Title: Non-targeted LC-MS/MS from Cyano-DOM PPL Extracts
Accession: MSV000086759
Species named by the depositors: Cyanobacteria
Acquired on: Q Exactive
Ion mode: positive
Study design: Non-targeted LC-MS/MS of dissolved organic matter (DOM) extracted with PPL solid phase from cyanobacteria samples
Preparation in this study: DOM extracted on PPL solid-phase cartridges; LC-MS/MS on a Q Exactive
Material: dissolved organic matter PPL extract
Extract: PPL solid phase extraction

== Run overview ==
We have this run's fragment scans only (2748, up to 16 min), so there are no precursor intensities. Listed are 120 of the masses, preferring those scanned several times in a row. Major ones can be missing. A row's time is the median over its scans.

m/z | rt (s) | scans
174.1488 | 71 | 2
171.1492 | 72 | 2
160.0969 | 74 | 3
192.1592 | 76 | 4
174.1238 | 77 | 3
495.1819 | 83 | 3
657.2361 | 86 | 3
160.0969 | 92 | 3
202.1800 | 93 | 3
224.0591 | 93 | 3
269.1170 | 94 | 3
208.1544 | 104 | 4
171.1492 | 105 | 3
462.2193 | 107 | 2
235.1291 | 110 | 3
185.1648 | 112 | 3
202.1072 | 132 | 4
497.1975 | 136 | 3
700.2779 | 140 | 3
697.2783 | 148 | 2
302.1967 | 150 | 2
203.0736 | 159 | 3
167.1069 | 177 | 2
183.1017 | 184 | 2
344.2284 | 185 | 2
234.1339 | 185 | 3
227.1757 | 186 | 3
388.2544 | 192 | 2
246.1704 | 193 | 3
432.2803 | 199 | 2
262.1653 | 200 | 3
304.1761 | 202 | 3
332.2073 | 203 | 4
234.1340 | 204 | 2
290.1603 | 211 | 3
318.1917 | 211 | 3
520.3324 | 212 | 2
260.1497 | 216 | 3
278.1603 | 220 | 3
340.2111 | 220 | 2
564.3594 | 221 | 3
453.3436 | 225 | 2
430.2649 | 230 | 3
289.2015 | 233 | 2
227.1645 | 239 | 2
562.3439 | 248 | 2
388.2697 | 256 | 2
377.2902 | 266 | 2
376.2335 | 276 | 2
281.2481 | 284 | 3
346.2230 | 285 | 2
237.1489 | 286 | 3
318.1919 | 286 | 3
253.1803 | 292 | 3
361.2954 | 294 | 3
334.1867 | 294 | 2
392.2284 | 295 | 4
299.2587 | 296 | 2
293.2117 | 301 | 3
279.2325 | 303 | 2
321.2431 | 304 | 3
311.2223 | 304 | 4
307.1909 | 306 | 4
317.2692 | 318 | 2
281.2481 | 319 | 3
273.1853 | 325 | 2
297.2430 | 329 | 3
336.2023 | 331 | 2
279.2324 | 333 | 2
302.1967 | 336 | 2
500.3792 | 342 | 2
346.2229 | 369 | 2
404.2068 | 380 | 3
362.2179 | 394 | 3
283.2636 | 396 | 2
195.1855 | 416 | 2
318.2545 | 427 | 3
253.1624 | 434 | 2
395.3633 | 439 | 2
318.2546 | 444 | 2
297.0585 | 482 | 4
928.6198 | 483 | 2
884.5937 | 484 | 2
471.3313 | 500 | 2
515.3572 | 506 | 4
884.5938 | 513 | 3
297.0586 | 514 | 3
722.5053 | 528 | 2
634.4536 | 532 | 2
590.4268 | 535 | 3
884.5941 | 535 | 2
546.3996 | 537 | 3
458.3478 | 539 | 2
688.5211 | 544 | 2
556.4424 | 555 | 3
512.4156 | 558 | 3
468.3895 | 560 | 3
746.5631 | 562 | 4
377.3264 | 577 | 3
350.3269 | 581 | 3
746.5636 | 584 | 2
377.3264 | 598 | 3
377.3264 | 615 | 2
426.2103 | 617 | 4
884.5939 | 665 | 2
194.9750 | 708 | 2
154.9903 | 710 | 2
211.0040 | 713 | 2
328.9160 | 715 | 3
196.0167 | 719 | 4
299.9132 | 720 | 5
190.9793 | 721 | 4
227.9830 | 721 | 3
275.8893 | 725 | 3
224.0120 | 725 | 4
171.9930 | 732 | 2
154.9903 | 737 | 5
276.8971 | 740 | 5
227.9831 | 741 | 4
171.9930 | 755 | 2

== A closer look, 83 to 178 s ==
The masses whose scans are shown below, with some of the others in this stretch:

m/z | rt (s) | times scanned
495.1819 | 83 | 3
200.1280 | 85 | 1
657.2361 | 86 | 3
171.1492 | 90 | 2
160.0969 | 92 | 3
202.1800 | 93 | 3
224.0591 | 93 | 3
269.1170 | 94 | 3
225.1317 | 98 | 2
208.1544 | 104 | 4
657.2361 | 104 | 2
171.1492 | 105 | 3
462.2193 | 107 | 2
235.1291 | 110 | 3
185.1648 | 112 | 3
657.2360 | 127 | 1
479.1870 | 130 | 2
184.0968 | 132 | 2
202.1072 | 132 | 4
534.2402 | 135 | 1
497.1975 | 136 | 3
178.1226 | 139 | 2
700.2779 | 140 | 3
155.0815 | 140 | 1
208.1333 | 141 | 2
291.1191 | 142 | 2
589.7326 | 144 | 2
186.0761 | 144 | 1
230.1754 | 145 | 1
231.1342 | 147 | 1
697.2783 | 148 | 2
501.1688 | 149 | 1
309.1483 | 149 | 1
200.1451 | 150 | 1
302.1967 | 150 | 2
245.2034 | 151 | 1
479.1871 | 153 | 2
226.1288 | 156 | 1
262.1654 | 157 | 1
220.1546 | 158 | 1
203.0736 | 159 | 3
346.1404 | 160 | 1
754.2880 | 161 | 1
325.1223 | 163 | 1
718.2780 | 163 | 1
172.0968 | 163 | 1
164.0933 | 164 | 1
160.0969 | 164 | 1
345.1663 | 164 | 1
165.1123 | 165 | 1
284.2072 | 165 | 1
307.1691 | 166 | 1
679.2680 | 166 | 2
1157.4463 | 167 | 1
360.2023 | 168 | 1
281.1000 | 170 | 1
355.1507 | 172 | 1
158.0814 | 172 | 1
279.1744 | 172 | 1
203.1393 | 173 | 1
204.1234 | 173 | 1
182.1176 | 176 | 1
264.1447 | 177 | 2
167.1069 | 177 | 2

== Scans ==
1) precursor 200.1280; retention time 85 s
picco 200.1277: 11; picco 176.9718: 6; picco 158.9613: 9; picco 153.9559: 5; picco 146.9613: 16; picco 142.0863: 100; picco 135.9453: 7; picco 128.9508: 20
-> C10H18NO3+; most likely C10H17NO3 as [M+H]+. No structure assigned.

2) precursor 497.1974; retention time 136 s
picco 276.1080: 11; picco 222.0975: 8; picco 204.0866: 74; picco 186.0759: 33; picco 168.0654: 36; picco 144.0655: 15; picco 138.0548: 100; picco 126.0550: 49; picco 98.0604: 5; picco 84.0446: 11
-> Peaks explained: 204.0866 C8H14NO5+, 168.0654 C8H10NO3+, 138.0548 C7H8NO2+, 126.0550 C6H8NO2+. Putatively (NAG)(NAM)-None (C19H32N2O13, [M+H]+): CC(=O)NC1C(OC2C(CO)OC(O)C(NC(C)=O)C2OC(C)C(=O)O)OC(CO)C(O)C1O

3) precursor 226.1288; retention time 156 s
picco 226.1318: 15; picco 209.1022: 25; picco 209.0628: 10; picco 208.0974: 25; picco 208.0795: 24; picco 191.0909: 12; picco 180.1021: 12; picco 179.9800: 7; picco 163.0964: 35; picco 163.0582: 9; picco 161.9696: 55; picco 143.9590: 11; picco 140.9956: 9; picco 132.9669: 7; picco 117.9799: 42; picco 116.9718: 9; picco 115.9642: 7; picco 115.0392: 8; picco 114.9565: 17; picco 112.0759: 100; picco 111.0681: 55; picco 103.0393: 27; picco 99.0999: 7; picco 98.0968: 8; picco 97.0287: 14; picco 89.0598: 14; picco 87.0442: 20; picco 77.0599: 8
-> Assigned product ions: 209.1022 C8H17O6+, 163.0964 C7H15O4+, 103.0393 C4H7O3+, 97.0287 C5H5O2+, 89.0598 C4H9O2+, 87.0442 C4H7O2+. Composition C8H20NO6+; not identified further.

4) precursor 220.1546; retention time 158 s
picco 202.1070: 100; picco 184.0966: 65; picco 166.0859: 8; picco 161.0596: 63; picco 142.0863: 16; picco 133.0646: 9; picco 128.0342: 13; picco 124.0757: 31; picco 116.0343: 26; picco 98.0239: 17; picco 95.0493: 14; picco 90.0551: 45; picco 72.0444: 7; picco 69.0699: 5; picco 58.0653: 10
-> Composition C10H22NO4+; not identified further. This scan alone may not settle the call. Some main peaks are unassigned, so the spectrum may be mixed.

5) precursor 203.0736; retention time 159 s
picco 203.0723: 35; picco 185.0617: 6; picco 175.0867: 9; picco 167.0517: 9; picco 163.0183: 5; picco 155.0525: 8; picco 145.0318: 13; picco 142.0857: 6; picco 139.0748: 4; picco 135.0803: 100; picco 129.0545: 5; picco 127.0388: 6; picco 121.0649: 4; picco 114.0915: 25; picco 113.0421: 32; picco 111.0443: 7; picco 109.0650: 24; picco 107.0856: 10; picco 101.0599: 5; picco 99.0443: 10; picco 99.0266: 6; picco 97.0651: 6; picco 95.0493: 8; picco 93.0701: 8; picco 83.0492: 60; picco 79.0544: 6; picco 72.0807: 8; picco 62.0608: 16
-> By mass alone: 111.0443 C6H7O2+, 109.0650 C7H9O+, 107.0856 C8H11+, 99.0443 C5H7O2+, 93.0701 C7H9+. No confident formula. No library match.

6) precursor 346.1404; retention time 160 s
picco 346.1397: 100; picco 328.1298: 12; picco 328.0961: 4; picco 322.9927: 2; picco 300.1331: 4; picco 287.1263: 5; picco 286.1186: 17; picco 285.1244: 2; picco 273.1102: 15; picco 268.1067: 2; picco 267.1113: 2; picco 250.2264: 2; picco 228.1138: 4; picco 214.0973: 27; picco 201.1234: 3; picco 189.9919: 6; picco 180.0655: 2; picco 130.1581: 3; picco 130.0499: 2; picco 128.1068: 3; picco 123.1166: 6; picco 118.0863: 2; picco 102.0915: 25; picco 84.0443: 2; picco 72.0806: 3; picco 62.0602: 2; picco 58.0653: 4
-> Assigned product ions: 328.1298 C17H18N3O4+, 300.1331 C16H18N3O3+, 286.1186 C15H16N3O3+, 214.0973 C12H12N3O+, 123.1166 C9H15+, 102.0915 C5H12NO+. C17H20N3O5+; most likely C17H19N3O5 as [M+H]+. No structure assigned.
Chance of each structure for C17H19N3O5 [M+H]+:
O=C(O)CCN(CCC(=O)O)c1ccc2nc3n(c(=O)c2c1)CCC3 (in silico) 0.12
not listed 0.88

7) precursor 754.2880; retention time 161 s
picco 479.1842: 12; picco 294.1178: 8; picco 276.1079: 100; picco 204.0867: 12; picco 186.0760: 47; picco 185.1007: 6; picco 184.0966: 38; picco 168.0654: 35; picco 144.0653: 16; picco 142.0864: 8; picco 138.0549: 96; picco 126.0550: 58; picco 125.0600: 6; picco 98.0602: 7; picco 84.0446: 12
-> Assigned ions: 276.1079 C11H18NO7+, 138.0549 C7H8NO2+. [M+H-H2O]+ of C30H49N3O20; a weak lead is CC(=O)NC1C(OC2C(CO)OC(O)C(NC(C)=O)C2OC(C)C(=O)O)OC(CO)C(OC2OC(CO)C(O)C(OC(C)C(=O)O)C2NC(C)=O)C1O or something close to it. Class: Organooxygen compounds.
Chance of each structure for C30H49N3O20 [M+H-H2O]+:
CC(=O)NC1C(OC2C(CO)OC(O)C(NC(C)=O)C2OC(C)C(=O)O)OC(CO)C(OC2OC(CO)C(O)C(OC(C)C(=O)O)C2NC(C)=O)C1O 0.23
not listed 0.77

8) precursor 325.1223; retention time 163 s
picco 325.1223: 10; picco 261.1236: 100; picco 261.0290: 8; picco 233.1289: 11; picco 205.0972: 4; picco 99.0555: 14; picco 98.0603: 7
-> Fragment formulas: 261.1236 C14H17N2O3+, 99.0555 C4H7N2O+. C15H21N2O4S+; most likely C15H20N2O4S as [M+H]+. No structure assigned. Class: Carboxylic acids and derivatives.

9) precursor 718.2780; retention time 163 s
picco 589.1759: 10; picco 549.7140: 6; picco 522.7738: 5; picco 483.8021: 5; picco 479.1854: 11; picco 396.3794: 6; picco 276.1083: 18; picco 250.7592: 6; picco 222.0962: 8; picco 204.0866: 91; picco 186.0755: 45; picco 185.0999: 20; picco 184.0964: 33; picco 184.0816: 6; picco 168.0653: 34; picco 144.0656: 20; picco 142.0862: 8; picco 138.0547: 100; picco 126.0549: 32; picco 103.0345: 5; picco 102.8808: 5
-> Assigned product ions: 204.0866 C8H14NO5+, 186.0755 C8H12NO4+, 138.0547 C7H8NO2+. C28H48NO20+; most likely C28H47NO20 as [M+H]+. No structure assigned.

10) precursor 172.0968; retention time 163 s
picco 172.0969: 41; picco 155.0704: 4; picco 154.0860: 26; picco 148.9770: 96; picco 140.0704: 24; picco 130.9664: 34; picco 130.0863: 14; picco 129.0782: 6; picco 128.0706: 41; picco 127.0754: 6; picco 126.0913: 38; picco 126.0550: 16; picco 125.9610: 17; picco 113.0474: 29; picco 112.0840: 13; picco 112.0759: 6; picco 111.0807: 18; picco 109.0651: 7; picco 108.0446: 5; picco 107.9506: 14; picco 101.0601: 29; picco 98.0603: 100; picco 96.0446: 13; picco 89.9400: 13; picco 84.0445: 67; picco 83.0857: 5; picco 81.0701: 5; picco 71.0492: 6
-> Mass differences fit H2O to 154.0860, CH4O to 140.0704, CH2O2 to 126.0913, C2H6O to 126.0550. Fragment formulas: 128.0706 C6H10NO2+, 126.0913 C7H12NO+, 98.0603 C5H8NO+, 84.0445 C4H6NO+. Best ion formula, uncertain: C8H14NO3+.

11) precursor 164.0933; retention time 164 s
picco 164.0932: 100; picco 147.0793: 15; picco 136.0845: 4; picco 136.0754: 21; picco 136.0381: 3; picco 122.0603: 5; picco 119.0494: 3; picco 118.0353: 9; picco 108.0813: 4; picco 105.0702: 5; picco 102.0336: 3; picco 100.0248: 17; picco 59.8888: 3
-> Composition C7H10N5+; not identified further. This scan alone may not settle the call.

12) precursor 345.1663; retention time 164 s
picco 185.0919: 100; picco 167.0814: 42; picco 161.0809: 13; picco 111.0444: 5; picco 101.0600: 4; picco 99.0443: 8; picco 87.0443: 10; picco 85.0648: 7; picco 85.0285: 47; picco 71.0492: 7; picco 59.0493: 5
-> By mass alone: 111.0444 C6H7O2+, 99.0443 C5H7O2+, 87.0443 C4H7O2+, 85.0285 C4H5O2+. Tentative formulas, best first: C15H25N2O7+, score 0.27. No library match.

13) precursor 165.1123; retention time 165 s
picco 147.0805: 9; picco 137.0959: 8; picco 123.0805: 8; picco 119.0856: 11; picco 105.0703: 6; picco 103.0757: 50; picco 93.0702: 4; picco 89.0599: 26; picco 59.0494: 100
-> Assigned ions: 103.0757 C5H11O2+, 93.0702 C7H9+, 89.0599 C4H9O2+, 59.0494 C3H7O+. [M+H]+ of C7H16O4, probably Triethylene glycol monomethyl ether, COCCOCCOCCO. Class: Organooxygen compounds.
Chance of each structure for C7H16O4 [M+H]+:
Triethylene glycol monomethyl ether, COCCOCCOCCO 0.73
not listed 0.27

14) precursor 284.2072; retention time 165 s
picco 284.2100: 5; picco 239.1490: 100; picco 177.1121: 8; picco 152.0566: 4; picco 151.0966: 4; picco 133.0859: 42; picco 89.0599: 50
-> Mass differences fit C2H7N to 239.1490. Assigned product ions: 239.1490 C10H23O6+, 151.0966 C6H15O4+, 133.0859 C6H13O3+, 89.0599 C4H9O2+. [M+NH4]+ of C12H26O6; best candidate, uncertain: 3,6,9,12,15-Pentaoxaheptadecan-1-ol, CCOCCOCCOCCOCCOCCO. Class: Organooxygen compounds.
Chance of each structure for C12H26O6 [M+NH4]+:
3,6,9,12,15-Pentaoxaheptadecan-1-ol, CCOCCOCCOCCOCCOCCO 0.54
not listed 0.46

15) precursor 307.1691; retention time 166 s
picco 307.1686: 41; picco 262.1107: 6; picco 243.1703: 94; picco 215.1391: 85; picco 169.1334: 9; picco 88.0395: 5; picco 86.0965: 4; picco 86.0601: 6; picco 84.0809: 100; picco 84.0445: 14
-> Tentative formulas, best first: C13H27N2O4S+, score 0.74. If right, neutral C13H26N2O4S, [M+H]+. Assuming C13H27N2O4S+: fragments: 243.1703 C12H23N2O3+, 84.0809 C5H10N+. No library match.

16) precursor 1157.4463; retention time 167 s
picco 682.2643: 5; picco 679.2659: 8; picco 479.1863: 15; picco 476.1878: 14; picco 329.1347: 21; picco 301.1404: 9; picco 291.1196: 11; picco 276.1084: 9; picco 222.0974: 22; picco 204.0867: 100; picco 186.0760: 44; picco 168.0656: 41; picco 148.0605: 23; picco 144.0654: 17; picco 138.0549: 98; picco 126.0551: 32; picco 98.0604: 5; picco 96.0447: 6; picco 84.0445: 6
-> By mass alone: 144.0654 C6H10NO3+, 96.0447 C5H6NO+, 84.0445 C4H6NO+. No confident formula. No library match.

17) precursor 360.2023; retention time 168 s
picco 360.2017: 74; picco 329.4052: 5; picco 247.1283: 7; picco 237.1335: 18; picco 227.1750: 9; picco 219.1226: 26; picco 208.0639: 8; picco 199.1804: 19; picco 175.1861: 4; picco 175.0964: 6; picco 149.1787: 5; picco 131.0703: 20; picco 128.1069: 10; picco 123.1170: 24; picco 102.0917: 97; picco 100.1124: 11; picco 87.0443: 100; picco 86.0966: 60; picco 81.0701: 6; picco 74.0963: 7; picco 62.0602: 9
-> C17H30NO7+; most likely C17H29NO7 as [M+H]+. No structure assigned. This scan alone may not settle the call.
Chance of each structure for C17H29NO7 [M+H]+:
CC1(C)CC(OC(=O)CC(CC(=O)O)C(=O)O)CC(C)(C)N1CCO (in silico) 0.11
not listed 0.89

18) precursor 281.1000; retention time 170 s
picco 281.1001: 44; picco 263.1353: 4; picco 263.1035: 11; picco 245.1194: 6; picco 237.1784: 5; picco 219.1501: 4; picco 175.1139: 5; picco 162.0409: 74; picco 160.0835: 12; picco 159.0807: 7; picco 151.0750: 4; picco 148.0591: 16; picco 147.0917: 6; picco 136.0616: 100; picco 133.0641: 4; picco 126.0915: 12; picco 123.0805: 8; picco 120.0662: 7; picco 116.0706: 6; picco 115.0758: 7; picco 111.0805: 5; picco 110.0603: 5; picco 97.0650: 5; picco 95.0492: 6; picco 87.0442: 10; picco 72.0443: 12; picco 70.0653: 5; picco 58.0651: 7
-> Fragment formulas: 162.0409 C6H4N5O+, 136.0616 C5H6N5+. C10H13N6O4+; most likely C10H12N6O4 as [M+H]+. No structure assigned.
Chance of each structure for C10H12N6O4 [M+H]+:
3-hydroxy-2-(7H-purin-6-ylcarbamoylamino)butanoic acid, CC(O)C(NC(=O)Nc1ncnc2nc[nH]c12)C(=O)O 0.43
not listed 0.57

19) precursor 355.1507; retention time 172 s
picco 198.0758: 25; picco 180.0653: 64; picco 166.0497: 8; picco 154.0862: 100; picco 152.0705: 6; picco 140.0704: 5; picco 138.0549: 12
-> C16H23N2O7+; most likely C16H22N2O7 as [M+H]+. No structure assigned. This scan alone may not settle the call.

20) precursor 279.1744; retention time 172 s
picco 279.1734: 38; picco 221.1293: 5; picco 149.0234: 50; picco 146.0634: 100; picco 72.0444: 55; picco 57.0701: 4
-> By mass alone: 72.0444 C3H6NO+. Tentative formulas, best first: C12H27N2O3S+, score 0.26. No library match.

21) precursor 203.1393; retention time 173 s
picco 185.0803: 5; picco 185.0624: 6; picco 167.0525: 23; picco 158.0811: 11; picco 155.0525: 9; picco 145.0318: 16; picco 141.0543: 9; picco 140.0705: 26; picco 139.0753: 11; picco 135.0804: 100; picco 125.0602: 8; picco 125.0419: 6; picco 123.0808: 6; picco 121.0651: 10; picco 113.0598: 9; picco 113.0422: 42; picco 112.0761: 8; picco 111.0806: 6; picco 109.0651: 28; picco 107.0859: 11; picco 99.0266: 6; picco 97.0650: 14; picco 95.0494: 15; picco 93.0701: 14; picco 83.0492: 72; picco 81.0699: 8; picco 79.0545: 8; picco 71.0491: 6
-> Mass differences fit C2H7N to 158.0811. Best ion formula, uncertain: C9H19N2O3+.

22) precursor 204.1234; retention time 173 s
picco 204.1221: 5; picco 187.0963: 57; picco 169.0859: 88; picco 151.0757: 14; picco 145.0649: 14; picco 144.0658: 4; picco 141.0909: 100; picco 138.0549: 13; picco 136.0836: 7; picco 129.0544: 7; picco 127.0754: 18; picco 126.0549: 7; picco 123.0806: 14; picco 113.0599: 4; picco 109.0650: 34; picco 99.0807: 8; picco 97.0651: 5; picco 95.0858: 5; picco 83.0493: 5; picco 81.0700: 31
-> Peaks explained: 187.0963 C9H15O4+, 169.0859 C9H13O3+, 141.0909 C8H13O2+. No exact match. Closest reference: gamma-Octanolactone, CCCCC1CCC(=O)O1 ([M+NH4]+ 160.1332), shifted by +43.9898 (+CO2). Likely C9H14O4, observed as [M+NH4]+. The link is tentative.

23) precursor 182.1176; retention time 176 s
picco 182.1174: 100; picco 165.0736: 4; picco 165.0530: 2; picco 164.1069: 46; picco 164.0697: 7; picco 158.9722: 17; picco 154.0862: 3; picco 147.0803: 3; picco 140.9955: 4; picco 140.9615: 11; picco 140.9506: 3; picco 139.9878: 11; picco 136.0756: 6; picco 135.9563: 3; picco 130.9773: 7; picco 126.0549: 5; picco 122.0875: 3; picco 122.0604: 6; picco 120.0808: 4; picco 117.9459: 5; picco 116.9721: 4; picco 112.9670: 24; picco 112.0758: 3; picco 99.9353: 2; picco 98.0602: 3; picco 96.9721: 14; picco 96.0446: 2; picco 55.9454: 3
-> Mass differences fit H2O to 164.1069, C2H6O to 136.0756, C4H8 to 126.0549. Peaks explained: 164.1069 C10H14NO+, 136.0756 C8H10NO+, 122.0604 C7H8NO+. C10H16NO2+; most likely C10H15NO2 as [M+H]+. No structure assigned.

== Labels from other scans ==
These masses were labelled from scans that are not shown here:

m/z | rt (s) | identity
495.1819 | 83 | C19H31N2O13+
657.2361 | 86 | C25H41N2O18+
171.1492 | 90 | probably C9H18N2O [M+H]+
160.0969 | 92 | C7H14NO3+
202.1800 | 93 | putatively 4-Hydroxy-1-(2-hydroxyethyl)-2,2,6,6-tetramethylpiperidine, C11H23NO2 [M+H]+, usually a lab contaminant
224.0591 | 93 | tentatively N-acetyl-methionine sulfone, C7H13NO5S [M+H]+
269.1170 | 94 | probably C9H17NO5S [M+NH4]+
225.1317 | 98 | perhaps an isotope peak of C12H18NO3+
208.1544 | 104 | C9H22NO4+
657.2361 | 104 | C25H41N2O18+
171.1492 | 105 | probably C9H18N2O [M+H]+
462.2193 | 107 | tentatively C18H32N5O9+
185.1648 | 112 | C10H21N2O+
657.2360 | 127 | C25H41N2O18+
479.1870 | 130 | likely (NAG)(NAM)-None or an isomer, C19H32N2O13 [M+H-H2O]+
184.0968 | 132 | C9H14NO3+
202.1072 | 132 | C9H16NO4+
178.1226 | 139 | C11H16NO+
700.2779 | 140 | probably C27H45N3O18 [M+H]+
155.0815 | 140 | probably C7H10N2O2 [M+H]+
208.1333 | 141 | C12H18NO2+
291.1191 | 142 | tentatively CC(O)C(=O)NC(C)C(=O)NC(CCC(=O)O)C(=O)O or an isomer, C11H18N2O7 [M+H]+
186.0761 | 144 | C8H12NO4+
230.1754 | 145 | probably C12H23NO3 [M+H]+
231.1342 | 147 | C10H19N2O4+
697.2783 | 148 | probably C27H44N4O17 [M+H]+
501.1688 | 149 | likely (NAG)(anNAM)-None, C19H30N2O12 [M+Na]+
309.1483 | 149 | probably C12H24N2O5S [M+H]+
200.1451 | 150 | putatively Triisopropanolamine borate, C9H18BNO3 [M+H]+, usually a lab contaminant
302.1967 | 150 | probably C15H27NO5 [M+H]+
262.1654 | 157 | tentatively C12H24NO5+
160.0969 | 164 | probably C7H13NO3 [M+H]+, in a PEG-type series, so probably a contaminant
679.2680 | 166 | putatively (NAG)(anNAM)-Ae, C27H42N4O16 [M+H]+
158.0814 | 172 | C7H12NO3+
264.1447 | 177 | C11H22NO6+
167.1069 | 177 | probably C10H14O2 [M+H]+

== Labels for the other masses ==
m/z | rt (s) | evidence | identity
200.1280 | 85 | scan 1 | probably C10H17NO3 [M+H]+
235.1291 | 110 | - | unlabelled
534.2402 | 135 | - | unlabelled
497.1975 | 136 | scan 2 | putatively (NAG)(NAM)-None, C19H32N2O13 [M+H]+
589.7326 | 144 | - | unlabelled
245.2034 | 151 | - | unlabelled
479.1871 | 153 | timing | probably [M+H]+ of the molecule that gives 501.1688 (likely (NAG)(anNAM)-None)
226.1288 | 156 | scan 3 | C8H20NO6+
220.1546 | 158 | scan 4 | probably C10H22NO4+ (the spectrum may be mixed)
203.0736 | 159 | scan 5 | unlabelled
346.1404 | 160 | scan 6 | probably C17H19N3O5 [M+H]+
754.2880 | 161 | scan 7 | tentatively CC(=O)NC1C(OC2C(CO)OC(O)C(NC(C)=O)C2OC(C)C(=O)O)OC(CO)C(OC2OC(CO)C(O)C(OC(C)C(=O)O)C2NC(C)=O)C1O or an isomer, C30H49N3O20 [M+H-H2O]+
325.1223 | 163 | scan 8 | probably C15H20N2O4S [M+H]+
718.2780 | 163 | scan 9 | probably C28H47NO20 [M+H]+
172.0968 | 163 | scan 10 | tentatively C8H14NO3+
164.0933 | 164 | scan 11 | probably C7H10N5+
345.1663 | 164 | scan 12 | unlabelled
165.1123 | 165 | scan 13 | likely Triethylene glycol monomethyl ether, C7H16O4 [M+H]+, usually a lab contaminant
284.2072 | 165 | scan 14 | tentatively 3,6,9,12,15-Pentaoxaheptadecan-1-ol, C12H26O6 [M+NH4]+, usually a lab contaminant
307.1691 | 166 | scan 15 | unlabelled
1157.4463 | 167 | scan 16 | unlabelled
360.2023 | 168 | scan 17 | probably C17H29NO7 [M+H]+
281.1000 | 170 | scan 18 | probably C10H12N6O4 [M+H]+
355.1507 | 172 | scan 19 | probably C16H22N2O7 [M+H]+
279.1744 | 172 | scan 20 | unlabelled
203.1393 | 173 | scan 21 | tentatively C9H19N2O3+
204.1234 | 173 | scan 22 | probably C9H14O4 [M+NH4]+, in a PEG-type series, so probably a contaminant
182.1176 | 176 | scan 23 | probably C10H15NO2 [M+H]+

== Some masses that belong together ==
- At 149 s, 2 masses probably come from one molecule, likely (NAG)(anNAM)-None (C19H30N2O12): 501.1688 [M+Na]+ and 479.1871 [M+H]+.